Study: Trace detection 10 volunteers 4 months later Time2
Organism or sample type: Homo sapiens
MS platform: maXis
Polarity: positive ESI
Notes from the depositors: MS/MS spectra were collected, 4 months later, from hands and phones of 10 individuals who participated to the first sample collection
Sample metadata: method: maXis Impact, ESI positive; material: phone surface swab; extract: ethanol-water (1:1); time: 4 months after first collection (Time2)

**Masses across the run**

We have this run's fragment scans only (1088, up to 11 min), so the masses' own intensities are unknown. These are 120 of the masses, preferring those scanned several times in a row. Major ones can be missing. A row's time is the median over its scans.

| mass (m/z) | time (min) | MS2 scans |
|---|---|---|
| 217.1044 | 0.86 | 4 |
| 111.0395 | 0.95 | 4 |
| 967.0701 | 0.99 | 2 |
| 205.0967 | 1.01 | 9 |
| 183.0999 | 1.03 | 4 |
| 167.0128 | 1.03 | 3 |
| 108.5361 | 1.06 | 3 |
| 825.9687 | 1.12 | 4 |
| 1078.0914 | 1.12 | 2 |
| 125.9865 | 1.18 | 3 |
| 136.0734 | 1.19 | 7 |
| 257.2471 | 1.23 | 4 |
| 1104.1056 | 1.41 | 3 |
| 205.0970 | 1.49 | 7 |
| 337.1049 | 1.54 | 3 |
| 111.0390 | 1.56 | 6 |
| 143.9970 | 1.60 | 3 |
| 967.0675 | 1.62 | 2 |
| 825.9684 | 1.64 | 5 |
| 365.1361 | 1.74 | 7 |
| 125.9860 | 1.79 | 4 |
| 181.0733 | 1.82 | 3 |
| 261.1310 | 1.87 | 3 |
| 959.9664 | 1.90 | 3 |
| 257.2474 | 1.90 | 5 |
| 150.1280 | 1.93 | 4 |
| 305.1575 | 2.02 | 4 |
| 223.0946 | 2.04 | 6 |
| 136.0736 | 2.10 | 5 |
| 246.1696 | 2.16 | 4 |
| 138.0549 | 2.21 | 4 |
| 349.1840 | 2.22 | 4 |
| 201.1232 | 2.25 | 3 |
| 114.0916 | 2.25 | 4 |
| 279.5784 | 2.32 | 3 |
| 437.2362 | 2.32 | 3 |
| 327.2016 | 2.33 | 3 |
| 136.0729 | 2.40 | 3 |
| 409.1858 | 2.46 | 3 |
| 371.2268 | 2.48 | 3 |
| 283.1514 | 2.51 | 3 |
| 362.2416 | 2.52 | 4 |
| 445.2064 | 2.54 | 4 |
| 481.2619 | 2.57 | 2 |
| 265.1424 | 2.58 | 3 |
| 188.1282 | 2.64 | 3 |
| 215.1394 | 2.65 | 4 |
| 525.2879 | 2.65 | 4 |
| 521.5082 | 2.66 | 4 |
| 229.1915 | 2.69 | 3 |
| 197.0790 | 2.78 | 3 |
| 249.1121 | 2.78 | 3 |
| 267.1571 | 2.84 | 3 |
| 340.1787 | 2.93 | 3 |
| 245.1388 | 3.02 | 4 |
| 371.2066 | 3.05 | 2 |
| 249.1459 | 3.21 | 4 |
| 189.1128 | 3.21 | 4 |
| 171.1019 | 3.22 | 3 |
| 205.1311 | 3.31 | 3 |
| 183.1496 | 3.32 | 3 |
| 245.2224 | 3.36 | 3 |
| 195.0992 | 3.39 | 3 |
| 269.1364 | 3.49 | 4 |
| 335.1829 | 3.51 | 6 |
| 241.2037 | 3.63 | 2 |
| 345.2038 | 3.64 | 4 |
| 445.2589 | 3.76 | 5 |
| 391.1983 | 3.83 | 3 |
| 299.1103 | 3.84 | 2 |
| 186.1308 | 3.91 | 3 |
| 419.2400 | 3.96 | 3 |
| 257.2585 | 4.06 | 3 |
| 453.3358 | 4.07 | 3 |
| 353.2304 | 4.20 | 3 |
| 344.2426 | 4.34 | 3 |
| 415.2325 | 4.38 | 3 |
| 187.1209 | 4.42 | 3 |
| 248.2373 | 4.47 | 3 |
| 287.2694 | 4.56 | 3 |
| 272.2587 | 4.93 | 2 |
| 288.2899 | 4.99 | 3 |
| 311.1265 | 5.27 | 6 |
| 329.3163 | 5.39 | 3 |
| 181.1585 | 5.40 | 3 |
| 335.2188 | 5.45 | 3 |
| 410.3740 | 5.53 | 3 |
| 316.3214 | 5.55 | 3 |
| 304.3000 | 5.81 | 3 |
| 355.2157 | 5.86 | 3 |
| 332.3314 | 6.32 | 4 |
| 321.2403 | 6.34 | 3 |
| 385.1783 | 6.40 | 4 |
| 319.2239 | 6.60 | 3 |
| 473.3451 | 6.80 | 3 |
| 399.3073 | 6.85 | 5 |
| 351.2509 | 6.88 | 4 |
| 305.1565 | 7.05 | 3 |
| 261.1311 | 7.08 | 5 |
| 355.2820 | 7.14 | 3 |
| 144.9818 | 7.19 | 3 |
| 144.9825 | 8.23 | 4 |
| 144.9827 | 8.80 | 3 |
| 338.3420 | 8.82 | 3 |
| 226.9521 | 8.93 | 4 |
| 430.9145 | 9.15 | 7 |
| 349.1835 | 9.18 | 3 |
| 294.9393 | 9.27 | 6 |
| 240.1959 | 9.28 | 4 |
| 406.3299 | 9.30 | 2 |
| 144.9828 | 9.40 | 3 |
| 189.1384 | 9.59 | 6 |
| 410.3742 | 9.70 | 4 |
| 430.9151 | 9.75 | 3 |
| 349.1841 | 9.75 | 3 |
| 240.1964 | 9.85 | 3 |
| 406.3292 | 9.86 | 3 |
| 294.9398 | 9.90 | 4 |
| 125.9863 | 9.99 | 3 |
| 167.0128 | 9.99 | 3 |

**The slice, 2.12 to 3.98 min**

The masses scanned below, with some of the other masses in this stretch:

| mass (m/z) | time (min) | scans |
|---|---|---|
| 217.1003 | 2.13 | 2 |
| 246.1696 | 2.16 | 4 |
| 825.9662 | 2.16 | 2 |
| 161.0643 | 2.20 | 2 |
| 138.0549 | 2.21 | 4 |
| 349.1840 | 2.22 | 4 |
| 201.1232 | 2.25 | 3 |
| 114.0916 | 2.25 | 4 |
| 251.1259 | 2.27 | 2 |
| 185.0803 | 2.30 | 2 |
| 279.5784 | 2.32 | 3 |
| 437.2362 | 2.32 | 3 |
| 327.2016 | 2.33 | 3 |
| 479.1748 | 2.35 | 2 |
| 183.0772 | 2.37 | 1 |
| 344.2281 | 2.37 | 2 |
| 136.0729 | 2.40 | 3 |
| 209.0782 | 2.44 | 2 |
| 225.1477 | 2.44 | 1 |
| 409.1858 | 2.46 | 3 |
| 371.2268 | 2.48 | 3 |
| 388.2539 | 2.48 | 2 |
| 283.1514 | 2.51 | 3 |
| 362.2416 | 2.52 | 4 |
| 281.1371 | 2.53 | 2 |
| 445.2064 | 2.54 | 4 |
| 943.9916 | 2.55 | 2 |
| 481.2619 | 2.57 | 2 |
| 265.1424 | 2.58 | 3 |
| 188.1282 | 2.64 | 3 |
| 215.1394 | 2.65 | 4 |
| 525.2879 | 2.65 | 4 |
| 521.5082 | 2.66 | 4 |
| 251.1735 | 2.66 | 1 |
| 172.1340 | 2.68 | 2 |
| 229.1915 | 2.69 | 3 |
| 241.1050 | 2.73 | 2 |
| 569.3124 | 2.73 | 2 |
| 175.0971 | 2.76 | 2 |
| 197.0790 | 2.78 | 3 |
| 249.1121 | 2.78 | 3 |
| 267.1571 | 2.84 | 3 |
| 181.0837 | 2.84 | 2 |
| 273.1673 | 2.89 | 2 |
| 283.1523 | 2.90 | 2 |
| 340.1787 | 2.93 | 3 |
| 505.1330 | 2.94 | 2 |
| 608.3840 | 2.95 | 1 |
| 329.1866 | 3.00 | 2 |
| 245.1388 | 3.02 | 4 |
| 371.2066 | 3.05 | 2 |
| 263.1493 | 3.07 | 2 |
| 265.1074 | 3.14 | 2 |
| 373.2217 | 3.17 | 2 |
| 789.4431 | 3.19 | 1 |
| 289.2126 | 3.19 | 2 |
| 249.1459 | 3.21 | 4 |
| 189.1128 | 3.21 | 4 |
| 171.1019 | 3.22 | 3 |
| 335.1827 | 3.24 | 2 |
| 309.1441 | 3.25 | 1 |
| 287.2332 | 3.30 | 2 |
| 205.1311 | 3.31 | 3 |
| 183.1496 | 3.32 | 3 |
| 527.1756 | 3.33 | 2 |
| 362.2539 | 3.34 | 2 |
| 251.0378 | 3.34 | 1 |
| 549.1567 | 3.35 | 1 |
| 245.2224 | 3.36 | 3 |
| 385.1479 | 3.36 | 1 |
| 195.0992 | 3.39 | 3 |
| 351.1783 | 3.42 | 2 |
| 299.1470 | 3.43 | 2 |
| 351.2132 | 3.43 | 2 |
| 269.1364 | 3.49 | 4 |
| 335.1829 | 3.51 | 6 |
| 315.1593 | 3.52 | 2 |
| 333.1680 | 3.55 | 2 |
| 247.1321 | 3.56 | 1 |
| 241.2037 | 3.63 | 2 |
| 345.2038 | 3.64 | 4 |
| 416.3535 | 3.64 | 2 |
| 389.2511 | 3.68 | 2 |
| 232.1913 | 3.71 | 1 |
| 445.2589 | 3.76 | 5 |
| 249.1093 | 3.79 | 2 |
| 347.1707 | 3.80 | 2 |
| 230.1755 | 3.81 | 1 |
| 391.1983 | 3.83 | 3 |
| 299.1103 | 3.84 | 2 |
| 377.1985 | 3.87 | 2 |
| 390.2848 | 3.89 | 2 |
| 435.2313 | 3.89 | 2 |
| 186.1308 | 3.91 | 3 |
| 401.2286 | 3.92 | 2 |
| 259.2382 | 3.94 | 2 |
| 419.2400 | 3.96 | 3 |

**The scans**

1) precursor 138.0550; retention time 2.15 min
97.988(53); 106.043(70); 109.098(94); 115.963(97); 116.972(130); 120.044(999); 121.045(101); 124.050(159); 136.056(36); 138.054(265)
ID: The ion is C7H8NO2+. Estimated probability 1.00.
Peaks:
- 120.044 C7H6NO+ (loss of H2O)
- 138.054 C7H8NO2+ precursor

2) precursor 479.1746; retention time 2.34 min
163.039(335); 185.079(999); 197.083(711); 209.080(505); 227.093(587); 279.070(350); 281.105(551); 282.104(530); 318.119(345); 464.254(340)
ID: Tentatively Kelampayoside A, COc1cc(OC2OC(COC3OCC(O)(CO)C3O)C(O)C(O)C2O)cc(OC)c1OC or a related isomer (C20H30O13, [M+H]+). Estimated probability 0.57.
Peaks:
- 163.039 C9H7O3+
- 185.079 C9H13O4+
- 197.083 C10H13O4+
- 209.080 C11H13O4+
- 227.093 C11H15O5+
- 279.070 C10H15O9+
Possible structures for C20H30O13 [M+H]+ (probability):
- Kelampayoside A, COc1cc(OC2OC(COC3OCC(O)(CO)C3O)C(O)C(O)C2O)cc(OC)c1OC (15%)
- COc1cc(OC2OC(COC3OCC(O)C(O)C3O)C(O)C(O)C2O)cc(OC)c1OC (4%)
- something else (81%)

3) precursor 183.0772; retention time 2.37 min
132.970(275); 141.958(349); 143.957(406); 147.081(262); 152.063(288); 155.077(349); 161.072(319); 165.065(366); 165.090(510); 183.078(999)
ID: Ion formula probably C6H16O4P+. The call may need more than this one scan. Some main peaks are unassigned, so the spectrum may be mixed.

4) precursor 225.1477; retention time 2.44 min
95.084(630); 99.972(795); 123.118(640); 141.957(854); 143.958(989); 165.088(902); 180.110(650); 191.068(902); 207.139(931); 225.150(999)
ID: Ion formula probably C13H21O3+. This scan alone may not settle the call. Some main peaks are unassigned, so the spectrum may be mixed.

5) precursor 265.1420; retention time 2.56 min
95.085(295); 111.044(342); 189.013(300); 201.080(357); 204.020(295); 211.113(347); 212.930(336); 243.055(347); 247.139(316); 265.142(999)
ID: The ion is C15H21O4+. This scan alone may not settle the call. Some main peaks are unassigned, so the spectrum may be mixed.

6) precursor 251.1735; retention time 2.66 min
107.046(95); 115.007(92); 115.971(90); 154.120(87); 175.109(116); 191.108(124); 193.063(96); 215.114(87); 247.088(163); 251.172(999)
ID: Ion formula probably C12H24N2NaO2+. Another ion of the same compound would help confirm this.

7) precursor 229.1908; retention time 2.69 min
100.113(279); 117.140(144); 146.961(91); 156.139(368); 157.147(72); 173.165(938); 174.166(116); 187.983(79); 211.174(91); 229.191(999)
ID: Ion formula probably C12H25N2O2+. Estimated probability 0.81. Class: Carboxylic acids and derivatives.
Peaks:
- 100.113 C6H14N+
- 117.140 C6H17N2+
- 156.139 C9H18NO+ (loss of C3H7NO)
- 173.165 C9H21N2O+ (loss of C3H4O)
- 229.191 C12H25N2O2+ precursor
Possible structures for C12H24N2O2 [M+H]+ (probability):
- N-[6-(propanoylamino)hexyl]propanamide, CCC(=O)NCCCCCCNC(=O)CC (29%)
- N-[5-(propanoylamino)pentyl]butanamide, CCCC(=O)NCCCCCNC(=O)CC (6%)
- something else (65%)

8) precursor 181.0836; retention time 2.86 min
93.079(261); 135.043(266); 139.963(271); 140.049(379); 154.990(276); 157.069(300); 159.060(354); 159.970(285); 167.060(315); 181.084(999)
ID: Ion formula probably C10H13O3+. This scan alone may not settle the call. Some main peaks are unassigned, so the spectrum may be mixed.

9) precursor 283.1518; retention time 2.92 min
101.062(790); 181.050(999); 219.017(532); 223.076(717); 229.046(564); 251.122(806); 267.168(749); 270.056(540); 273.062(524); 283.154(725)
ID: Ion formula probably C15H23O5+. This scan alone may not settle the call. Some main peaks are unassigned, so the spectrum may be mixed.

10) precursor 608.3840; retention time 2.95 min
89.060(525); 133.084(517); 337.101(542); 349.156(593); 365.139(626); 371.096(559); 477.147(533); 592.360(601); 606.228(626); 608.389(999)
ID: Ion formula probably C26H58NO14+. This scan alone may not settle the call. Some main peaks are unassigned, so the spectrum may be mixed.

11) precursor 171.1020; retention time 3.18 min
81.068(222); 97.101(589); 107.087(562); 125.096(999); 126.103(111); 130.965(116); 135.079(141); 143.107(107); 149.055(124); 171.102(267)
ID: The ion is C9H15O3+. Estimated probability 0.98.
Peaks:
- 81.068 C6H9+ (loss of C3H6O3)
- 97.101 C7H13+ (loss of C2H2O3)
- 107.087 C8H11+ (loss of CH2O2 + H2O)
- 125.096 C8H13O+ (loss of CH2O2)
- 135.079 C9H11O+ (loss of 2 H2O)
- 143.107 C8H15O2+ (loss of CO)
- 171.102 C9H15O3+ precursor
Possible structures for C9H14O3 [M+H]+ (probability):
- 3-butyl-3-methyloxolane-2,5-dione, CCCCC1(C)CC(=O)OC1=O (5%)
- 3,3,4,4-tetramethyloxane-2,6-dione, CC1(C)CC(=O)OC(=O)C1(C)C (5%)
- 3-methyl-3-propyloxane-2,6-dione, CCCC1(C)CCC(=O)OC1=O (3%)
- something else (87%)

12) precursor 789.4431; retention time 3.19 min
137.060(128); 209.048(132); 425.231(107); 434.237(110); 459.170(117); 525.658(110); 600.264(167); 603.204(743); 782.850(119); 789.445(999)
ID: Ion formula probably C34H70NaO18+. Another ion of the same compound would help confirm this.

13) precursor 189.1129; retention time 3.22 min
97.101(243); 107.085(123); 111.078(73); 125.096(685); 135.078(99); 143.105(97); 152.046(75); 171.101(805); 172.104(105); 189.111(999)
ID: [M+H]+ of C9H16O4; best candidate, uncertain: Azelaic acid, O=C(O)CCCCCCCC(=O)O. Estimated probability 0.66.
Peaks:
- 97.101 C7H13+ (loss of C2H4O4)
- 107.085 C8H11+
- 125.096 C8H13O+ (loss of CH2O2 + H2O)
- 135.078 C9H11O+ (loss of 3 H2O)
- 143.105 C8H15O2+ (loss of CH2O2)
- 171.101 C9H15O3+ (loss of H2O)
- 189.111 C9H17O4+ precursor
Possible structures for C9H16O4 [M+H]+ (probability):
- Azelaic acid, O=C(O)CCCCCCCC(=O)O (66%)
- something else (34%)

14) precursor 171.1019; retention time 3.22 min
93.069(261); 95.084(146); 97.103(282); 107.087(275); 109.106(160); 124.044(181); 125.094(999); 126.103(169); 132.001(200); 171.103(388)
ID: Elutes with scan 13, and the two masses fit one molecule, C9H16O4, as [M+H]+ there and [M+H-H2O]+ here. That would make the ion C9H15O3+.

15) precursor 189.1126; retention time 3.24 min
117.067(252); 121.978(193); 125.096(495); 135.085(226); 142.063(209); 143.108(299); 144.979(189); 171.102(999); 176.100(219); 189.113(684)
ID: The ion is C9H17O4+.

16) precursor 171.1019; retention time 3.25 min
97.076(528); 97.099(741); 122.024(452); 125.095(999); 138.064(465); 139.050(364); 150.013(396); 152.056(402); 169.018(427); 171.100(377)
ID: Elutes with scan 13, and the two masses fit one molecule, C9H16O4, as [M+H]+ there and [M+H-H2O]+ here. The ion is then C9H15O3+.

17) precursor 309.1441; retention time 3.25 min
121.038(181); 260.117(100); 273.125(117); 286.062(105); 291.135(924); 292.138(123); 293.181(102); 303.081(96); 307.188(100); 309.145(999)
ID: Ion C15H21N2O5+, likely [M+H]+ of C15H20N2O5; structure open. This scan alone may not settle the call. Estimated probability 0.72.
Peaks:
- 121.038 C6H5N2O+
- 273.125 C15H17N2O3+ (loss of 2 H2O)
- 291.135 C15H19N2O4+ (loss of H2O)
- 309.145 C15H21N2O5+ precursor

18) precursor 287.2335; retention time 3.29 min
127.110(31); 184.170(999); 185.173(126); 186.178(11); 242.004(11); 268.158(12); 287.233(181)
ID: Likely carboxymethyl-dimethyl-[3-(octanoylamino)propyl]azanium, CCCCCCCC(=O)NCCC[N+](C)(C)CC(=O)[O-] (C15H30N2O3, [M+H]+). Estimated probability 0.82.
Peaks:
- 184.170 C11H22NO+ (piece *CCCNC(=O)CCCCCCC)
- 287.233 C15H31N2O3+ precursor
Possible structures for C15H30N2O3 [M+H]+ (probability):
- carboxymethyl-dimethyl-[3-(octanoylamino)propyl]azanium, CCCCCCCC(=O)NCCC[N+](C)(C)CC(=O)[O-] (82%)
- something else (18%)

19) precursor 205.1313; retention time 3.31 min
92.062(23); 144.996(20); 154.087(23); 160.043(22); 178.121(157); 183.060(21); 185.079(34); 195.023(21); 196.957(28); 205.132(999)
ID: Ion formula probably C10H18N2NaO+. Another ion of the same compound would help confirm this.

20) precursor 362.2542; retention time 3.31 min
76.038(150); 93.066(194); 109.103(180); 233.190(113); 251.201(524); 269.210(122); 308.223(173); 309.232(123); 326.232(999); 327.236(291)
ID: Ion formula probably C18H36NO6+. Estimated probability 0.57.
Peaks:
- 76.038 C2H6NO2+
- 109.103 C8H13+
- 233.190 C16H25O+
- 251.201 C16H27O2+
- 269.210 C16H29O3+ (loss of C2H7NO3)
- 308.223 C18H30NO3+ (loss of 3 H2O)
- 326.232 C18H32NO4+ (loss of 2 H2O)

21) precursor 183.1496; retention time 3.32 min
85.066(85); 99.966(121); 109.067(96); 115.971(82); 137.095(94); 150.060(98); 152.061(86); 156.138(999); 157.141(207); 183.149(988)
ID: Ion C10H19N2O+, likely [M+H]+ of C10H18N2O; structure open. This scan alone may not settle the call. Estimated probability 0.75.
Peaks:
- 85.066 C5H9O+ (loss of C5H10N2)
- 137.095 C9H13O+ (loss of CH6N2)
- 156.138 C9H18NO+ (loss of HCN)
- 183.149 C10H19N2O+ precursor

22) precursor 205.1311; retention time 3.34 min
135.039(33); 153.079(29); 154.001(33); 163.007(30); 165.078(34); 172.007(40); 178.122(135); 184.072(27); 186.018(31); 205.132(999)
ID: Appears at about the same time as scan 21, and the two masses fit one molecule, C10H18N2O, as [M+H]+ there and [M+Na]+ here. The ion is then C10H18N2NaO+.

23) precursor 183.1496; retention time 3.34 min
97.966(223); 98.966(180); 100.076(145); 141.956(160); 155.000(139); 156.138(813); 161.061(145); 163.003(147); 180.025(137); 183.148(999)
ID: Ion formula probably C10H19N2O+. This scan alone may not settle the call. Some main peaks are unassigned, so the spectrum may be mixed.

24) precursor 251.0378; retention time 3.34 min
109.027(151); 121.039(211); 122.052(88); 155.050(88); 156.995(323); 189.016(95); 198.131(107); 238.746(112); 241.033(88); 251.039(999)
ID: [M+H]+ of C12H10O4S; best candidate, uncertain: Bisphenol S, O=S(=O)(c1ccc(O)cc1)c1ccc(O)cc1.

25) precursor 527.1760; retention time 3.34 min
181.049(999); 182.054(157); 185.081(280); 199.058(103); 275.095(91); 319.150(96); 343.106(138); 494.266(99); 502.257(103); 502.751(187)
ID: Ion C24H31O13+, likely [M+H]+ of C24H30O13; structure open. Estimated probability 0.76.
Peaks:
- 181.049 C9H9O4+
- 185.081 C9H13O4+
- 199.058 C9H11O5+
- 275.095 C8H19O10+
- 319.150 C18H23O5+
- 343.106 C15H19O9+
Possible structures for C24H30O13 [M+H]+ (probability):
- COc1cc(C(=O)OCC2OC(Oc3cc(OC)c(OC)c(OC)c3)C(O)C(O)C2O)cc(OC)c1O (20%)
- something else (80%)

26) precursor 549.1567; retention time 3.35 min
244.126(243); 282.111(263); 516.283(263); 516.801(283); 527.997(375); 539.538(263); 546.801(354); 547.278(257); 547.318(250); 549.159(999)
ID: Comes out with scan 25, and together they fit one molecule, C24H30O13, as [M+H]+ there and [M+Na]+ here. So this ion is probably C24H30NaO13+.

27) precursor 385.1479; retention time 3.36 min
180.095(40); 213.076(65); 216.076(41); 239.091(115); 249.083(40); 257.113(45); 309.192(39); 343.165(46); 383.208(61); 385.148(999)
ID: The ion is C16H26NaO9+. Another ion of the same compound would help confirm this.

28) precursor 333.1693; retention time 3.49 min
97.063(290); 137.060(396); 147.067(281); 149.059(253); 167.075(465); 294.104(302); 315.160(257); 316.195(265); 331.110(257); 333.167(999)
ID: Ion formula probably C19H25O5+. Another ion of the same compound would help confirm this. Some main peaks are unassigned, so the spectrum may be mixed.

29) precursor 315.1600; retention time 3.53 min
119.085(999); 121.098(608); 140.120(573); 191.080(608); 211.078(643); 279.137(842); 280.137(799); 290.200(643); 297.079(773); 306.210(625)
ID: Ion formula probably C19H23O4+. Some main peaks are unassigned, so the spectrum may be mixed.

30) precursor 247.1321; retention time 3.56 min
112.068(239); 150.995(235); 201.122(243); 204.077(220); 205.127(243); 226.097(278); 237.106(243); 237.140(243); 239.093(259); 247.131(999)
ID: Ion formula probably C15H19O3+. Another ion of the same compound would help confirm this. Some main peaks are unassigned, so the spectrum may be mixed.

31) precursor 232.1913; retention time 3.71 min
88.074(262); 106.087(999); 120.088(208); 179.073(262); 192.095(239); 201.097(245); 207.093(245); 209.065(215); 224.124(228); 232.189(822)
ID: Ion formula probably C12H26NO3+. Some main peaks are unassigned, so the spectrum may be mixed.

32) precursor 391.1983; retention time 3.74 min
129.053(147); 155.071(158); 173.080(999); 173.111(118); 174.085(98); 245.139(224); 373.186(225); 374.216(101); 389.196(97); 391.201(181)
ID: Ion C18H31O9+, likely [M+H]+ of C18H30O9; structure open. This scan alone may not settle the call. Estimated probability 0.86.
Peaks:
- 129.053 C6H9O3+
- 155.071 C8H11O3+
- 173.080 C8H13O4+
- 245.139 C12H21O5+
- 373.186 C18H29O8+ (loss of H2O)

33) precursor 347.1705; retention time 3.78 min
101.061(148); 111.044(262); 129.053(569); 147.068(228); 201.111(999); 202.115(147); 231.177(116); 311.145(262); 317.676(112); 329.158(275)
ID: Ion formula probably C16H27O8+. Estimated probability 0.57.
Peaks:
- 101.061 C5H9O2+
- 111.044 C6H7O2+
- 129.053 C6H9O3+
- 201.111 C10H17O4+
- 329.158 C16H25O7+ (loss of H2O)
Possible structures for C16H26O8 [M+H]+ (probability):
- 6-[4-(5-carboxypentanoyloxy)butoxy]-6-oxohexanoic acid, O=C(O)CCCCC(=O)OCCCCOC(=O)CCCCC(=O)O (45%)
- something else (55%)

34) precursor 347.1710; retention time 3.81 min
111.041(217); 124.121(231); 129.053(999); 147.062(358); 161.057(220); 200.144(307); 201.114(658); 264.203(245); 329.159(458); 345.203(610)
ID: Ion formula probably C16H27O8+. Some main peaks are unassigned, so the spectrum may be mixed.

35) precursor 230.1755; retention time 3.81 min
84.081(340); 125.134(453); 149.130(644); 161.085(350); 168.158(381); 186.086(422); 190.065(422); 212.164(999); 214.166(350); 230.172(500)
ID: The ion is C12H24NO3+. Some main peaks are unassigned, so the spectrum may be mixed.

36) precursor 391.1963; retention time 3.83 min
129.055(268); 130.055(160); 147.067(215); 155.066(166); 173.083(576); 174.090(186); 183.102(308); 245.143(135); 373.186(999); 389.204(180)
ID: Ion C18H31O9+, likely [M+H]+ of C18H30O9; structure open. This scan alone may not settle the call. Estimated probability 0.88.
Peaks:
- 129.055 C6H9O3+
- 173.083 C8H13O4+
- 183.102 C10H15O3+
- 373.186 C18H29O8+ (loss of H2O)

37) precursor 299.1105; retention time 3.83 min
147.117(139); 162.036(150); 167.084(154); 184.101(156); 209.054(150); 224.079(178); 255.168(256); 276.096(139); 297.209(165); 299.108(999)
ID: Ion formula probably C12H20NaO7+. Another ion of the same compound would help confirm this. Some main peaks are unassigned, so the spectrum may be mixed.

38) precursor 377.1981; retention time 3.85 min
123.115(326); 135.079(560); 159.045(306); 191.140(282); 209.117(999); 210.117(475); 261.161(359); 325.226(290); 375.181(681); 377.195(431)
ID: Tentatively Bisphenol A bis(2,3-dihydroxypropyl) ether, CC(C)(c1ccc(OCC(O)CO)cc1)c1ccc(OCC(O)CO)cc1 or a related isomer (C21H28O6, [M+H]+).

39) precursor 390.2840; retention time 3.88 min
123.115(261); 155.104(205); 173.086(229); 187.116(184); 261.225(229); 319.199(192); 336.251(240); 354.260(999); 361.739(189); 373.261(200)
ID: Ion formula probably C20H40NO6+. This scan alone may not settle the call. Some main peaks are unassigned, so the spectrum may be mixed.

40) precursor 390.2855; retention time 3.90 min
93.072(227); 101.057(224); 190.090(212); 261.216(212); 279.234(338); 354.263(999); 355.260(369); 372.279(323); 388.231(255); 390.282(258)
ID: Ion formula probably C20H40NO6+.

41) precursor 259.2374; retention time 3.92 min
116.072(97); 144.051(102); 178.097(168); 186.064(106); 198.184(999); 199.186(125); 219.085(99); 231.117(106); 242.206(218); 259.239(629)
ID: Ion C14H31N2O2+, likely [M+H]+ of C14H30N2O2; structure open. This scan alone may not settle the call. Estimated probability 0.85.
Peaks:
- 116.072 C5H10NO2+
- 198.184 C12H24NO+ (loss of C2H7NO)
- 259.239 C14H31N2O2+ precursor
Possible structures for C14H30N2O2 [M+H]+ (probability):
- N-[2-(2-hydroxyethylamino)ethyl]decanamide, CCCCCCCCCC(=O)NCCNCCO (34%)
- something else (66%)

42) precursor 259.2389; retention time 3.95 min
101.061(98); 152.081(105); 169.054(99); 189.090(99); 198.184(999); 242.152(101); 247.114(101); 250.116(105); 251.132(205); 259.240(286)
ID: Ion C14H31N2O2+, likely [M+H]+ of C14H30N2O2; structure open. This scan alone may not settle the call. Estimated probability 0.75.
Peaks:
- 101.061 C5H9O2+
- 198.184 C12H24NO+ (loss of C2H7NO)
- 259.240 C14H31N2O2+ precursor
Possible structures for C14H30N2O2 [M+H]+ (probability):
- N-[2-(2-hydroxyethylamino)ethyl]decanamide, CCCCCCCCCC(=O)NCCNCCO (31%)
- something else (69%)

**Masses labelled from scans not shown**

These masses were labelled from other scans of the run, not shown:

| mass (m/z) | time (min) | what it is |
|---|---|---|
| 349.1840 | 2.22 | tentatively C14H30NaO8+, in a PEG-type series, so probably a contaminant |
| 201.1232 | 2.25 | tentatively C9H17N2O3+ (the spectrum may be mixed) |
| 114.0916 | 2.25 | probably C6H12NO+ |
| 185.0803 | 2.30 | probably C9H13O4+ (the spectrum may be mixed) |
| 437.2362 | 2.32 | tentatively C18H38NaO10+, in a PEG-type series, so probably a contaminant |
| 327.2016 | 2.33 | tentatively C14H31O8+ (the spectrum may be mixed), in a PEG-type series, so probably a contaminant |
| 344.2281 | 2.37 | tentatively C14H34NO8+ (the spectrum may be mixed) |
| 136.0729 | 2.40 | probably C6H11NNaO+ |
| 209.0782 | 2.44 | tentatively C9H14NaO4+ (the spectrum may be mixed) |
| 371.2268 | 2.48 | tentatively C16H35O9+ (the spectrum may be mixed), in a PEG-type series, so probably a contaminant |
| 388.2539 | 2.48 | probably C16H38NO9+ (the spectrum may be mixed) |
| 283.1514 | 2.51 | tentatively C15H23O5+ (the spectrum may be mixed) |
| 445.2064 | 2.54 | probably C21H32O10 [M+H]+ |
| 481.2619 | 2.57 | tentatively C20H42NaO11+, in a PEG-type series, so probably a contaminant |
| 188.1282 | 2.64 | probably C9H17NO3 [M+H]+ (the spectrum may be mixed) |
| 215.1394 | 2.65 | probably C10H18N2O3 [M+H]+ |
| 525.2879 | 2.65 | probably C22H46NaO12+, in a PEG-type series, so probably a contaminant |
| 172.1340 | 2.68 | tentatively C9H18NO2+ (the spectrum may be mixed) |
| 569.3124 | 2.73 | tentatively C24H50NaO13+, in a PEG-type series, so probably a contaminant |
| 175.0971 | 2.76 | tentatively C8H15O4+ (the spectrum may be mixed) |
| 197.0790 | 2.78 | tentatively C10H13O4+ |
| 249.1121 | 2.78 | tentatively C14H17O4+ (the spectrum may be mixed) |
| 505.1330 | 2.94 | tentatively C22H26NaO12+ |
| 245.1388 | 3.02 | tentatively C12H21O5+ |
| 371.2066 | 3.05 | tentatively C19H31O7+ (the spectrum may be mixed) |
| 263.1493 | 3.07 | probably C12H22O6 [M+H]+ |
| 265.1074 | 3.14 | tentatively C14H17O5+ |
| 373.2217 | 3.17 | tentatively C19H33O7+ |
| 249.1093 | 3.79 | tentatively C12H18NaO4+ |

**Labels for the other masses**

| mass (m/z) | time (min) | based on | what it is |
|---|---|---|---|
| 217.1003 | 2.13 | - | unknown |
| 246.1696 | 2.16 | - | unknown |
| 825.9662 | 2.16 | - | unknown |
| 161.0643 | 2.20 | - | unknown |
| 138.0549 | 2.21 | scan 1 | C7H8NO2+ |
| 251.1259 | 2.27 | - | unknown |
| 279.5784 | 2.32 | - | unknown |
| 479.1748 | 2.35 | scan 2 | tentatively Kelampayoside A or an isomer, C20H30O13 [M+H]+ |
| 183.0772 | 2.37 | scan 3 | tentatively C6H16O4P+ (the spectrum may be mixed) |
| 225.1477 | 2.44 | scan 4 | tentatively C13H21O3+ (the spectrum may be mixed) |
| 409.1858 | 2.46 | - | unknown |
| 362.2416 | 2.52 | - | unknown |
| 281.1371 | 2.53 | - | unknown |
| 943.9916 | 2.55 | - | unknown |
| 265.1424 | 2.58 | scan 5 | probably C15H21O4+ (the spectrum may be mixed) |
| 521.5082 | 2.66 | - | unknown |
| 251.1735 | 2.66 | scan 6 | tentatively C12H24N2NaO2+ |
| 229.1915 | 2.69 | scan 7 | tentatively C12H25N2O2+ |
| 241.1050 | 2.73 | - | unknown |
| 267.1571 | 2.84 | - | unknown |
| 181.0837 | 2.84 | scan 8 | tentatively C10H13O3+ (the spectrum may be mixed) |
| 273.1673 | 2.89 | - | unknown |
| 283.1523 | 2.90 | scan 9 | tentatively C15H23O5+ (the spectrum may be mixed) |
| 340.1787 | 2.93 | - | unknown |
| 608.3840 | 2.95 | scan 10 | tentatively C26H58NO14+ (the spectrum may be mixed) |
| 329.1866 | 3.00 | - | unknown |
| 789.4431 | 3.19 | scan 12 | tentatively C34H70NaO18+ |
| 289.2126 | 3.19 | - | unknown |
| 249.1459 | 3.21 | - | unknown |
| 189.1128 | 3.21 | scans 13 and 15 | tentatively Azelaic acid, C9H16O4 [M+H]+ |
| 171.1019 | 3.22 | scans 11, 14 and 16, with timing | probably [M+H-H2O]+ of the molecule that gives 189.1128 (tentatively Azelaic acid) |
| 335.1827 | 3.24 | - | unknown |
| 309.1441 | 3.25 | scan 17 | probably C15H20N2O5 [M+H]+ |
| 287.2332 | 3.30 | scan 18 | likely carboxymethyl-dimethyl-[3-(octanoylamino)propyl]azanium, C15H30N2O3 [M+H]+, usually a lab contaminant |
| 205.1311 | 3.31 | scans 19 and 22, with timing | probably [M+Na]+ of the molecule that gives 183.1496 (C10H18N2O) |
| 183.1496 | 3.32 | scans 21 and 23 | probably C10H18N2O [M+H]+ |
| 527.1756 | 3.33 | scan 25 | probably C24H30O13 [M+H]+ |
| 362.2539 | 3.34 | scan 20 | tentatively C18H36NO6+ |
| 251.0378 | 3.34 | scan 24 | tentatively Bisphenol S, C12H10O4S [M+H]+, usually a lab contaminant |
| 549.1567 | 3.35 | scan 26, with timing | probably [M+Na]+ of the molecule that gives 527.1756 (C24H30O13) |
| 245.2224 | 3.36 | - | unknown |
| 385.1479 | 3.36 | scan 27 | probably C16H26NaO9+ |
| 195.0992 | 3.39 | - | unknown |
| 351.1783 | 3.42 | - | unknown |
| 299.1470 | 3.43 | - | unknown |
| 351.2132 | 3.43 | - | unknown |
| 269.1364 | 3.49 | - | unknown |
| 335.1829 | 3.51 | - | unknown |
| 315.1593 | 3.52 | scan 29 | tentatively C19H23O4+ (the spectrum may be mixed) |
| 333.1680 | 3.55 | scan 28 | tentatively C19H25O5+ (the spectrum may be mixed) |
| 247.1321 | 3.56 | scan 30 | tentatively C15H19O3+ (the spectrum may be mixed) |
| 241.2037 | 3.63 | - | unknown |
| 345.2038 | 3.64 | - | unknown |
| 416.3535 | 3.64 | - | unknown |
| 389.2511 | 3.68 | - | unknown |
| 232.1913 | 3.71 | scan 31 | tentatively C12H26NO3+ (the spectrum may be mixed) |
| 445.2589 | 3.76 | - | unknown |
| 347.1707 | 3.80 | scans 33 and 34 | tentatively C16H27O8+ |
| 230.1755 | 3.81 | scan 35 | probably C12H24NO3+ (the spectrum may be mixed) |
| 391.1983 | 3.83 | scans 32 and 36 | probably C18H30O9 [M+H]+ |
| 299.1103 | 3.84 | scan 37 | tentatively C12H20NaO7+ (the spectrum may be mixed) |
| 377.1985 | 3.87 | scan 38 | tentatively Bisphenol A bis(2,3-dihydroxypropyl) ether or an isomer, C21H28O6 [M+H]+, usually a lab contaminant |
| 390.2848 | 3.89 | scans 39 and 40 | tentatively C20H40NO6+ (the spectrum may be mixed) |
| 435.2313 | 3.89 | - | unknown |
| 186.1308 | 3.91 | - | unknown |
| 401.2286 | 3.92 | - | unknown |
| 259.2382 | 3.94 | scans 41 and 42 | probably C14H30N2O2 [M+H]+ |
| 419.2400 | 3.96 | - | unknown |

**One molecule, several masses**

- At 3.21 min, 2 masses probably come from one molecule, tentatively Azelaic acid (C9H16O4): 189.1128 [M+H]+ and 171.1019 [M+H-H2O]+.
- At 3.32 min, 2 masses probably come from one molecule, C10H18N2O: 183.1496 [M+H]+ and 205.1311 [M+Na]+.
- At 3.33 min, 2 masses probably come from one molecule, C24H30O13: 527.1756 [M+H]+ and 549.1567 [M+Na]+.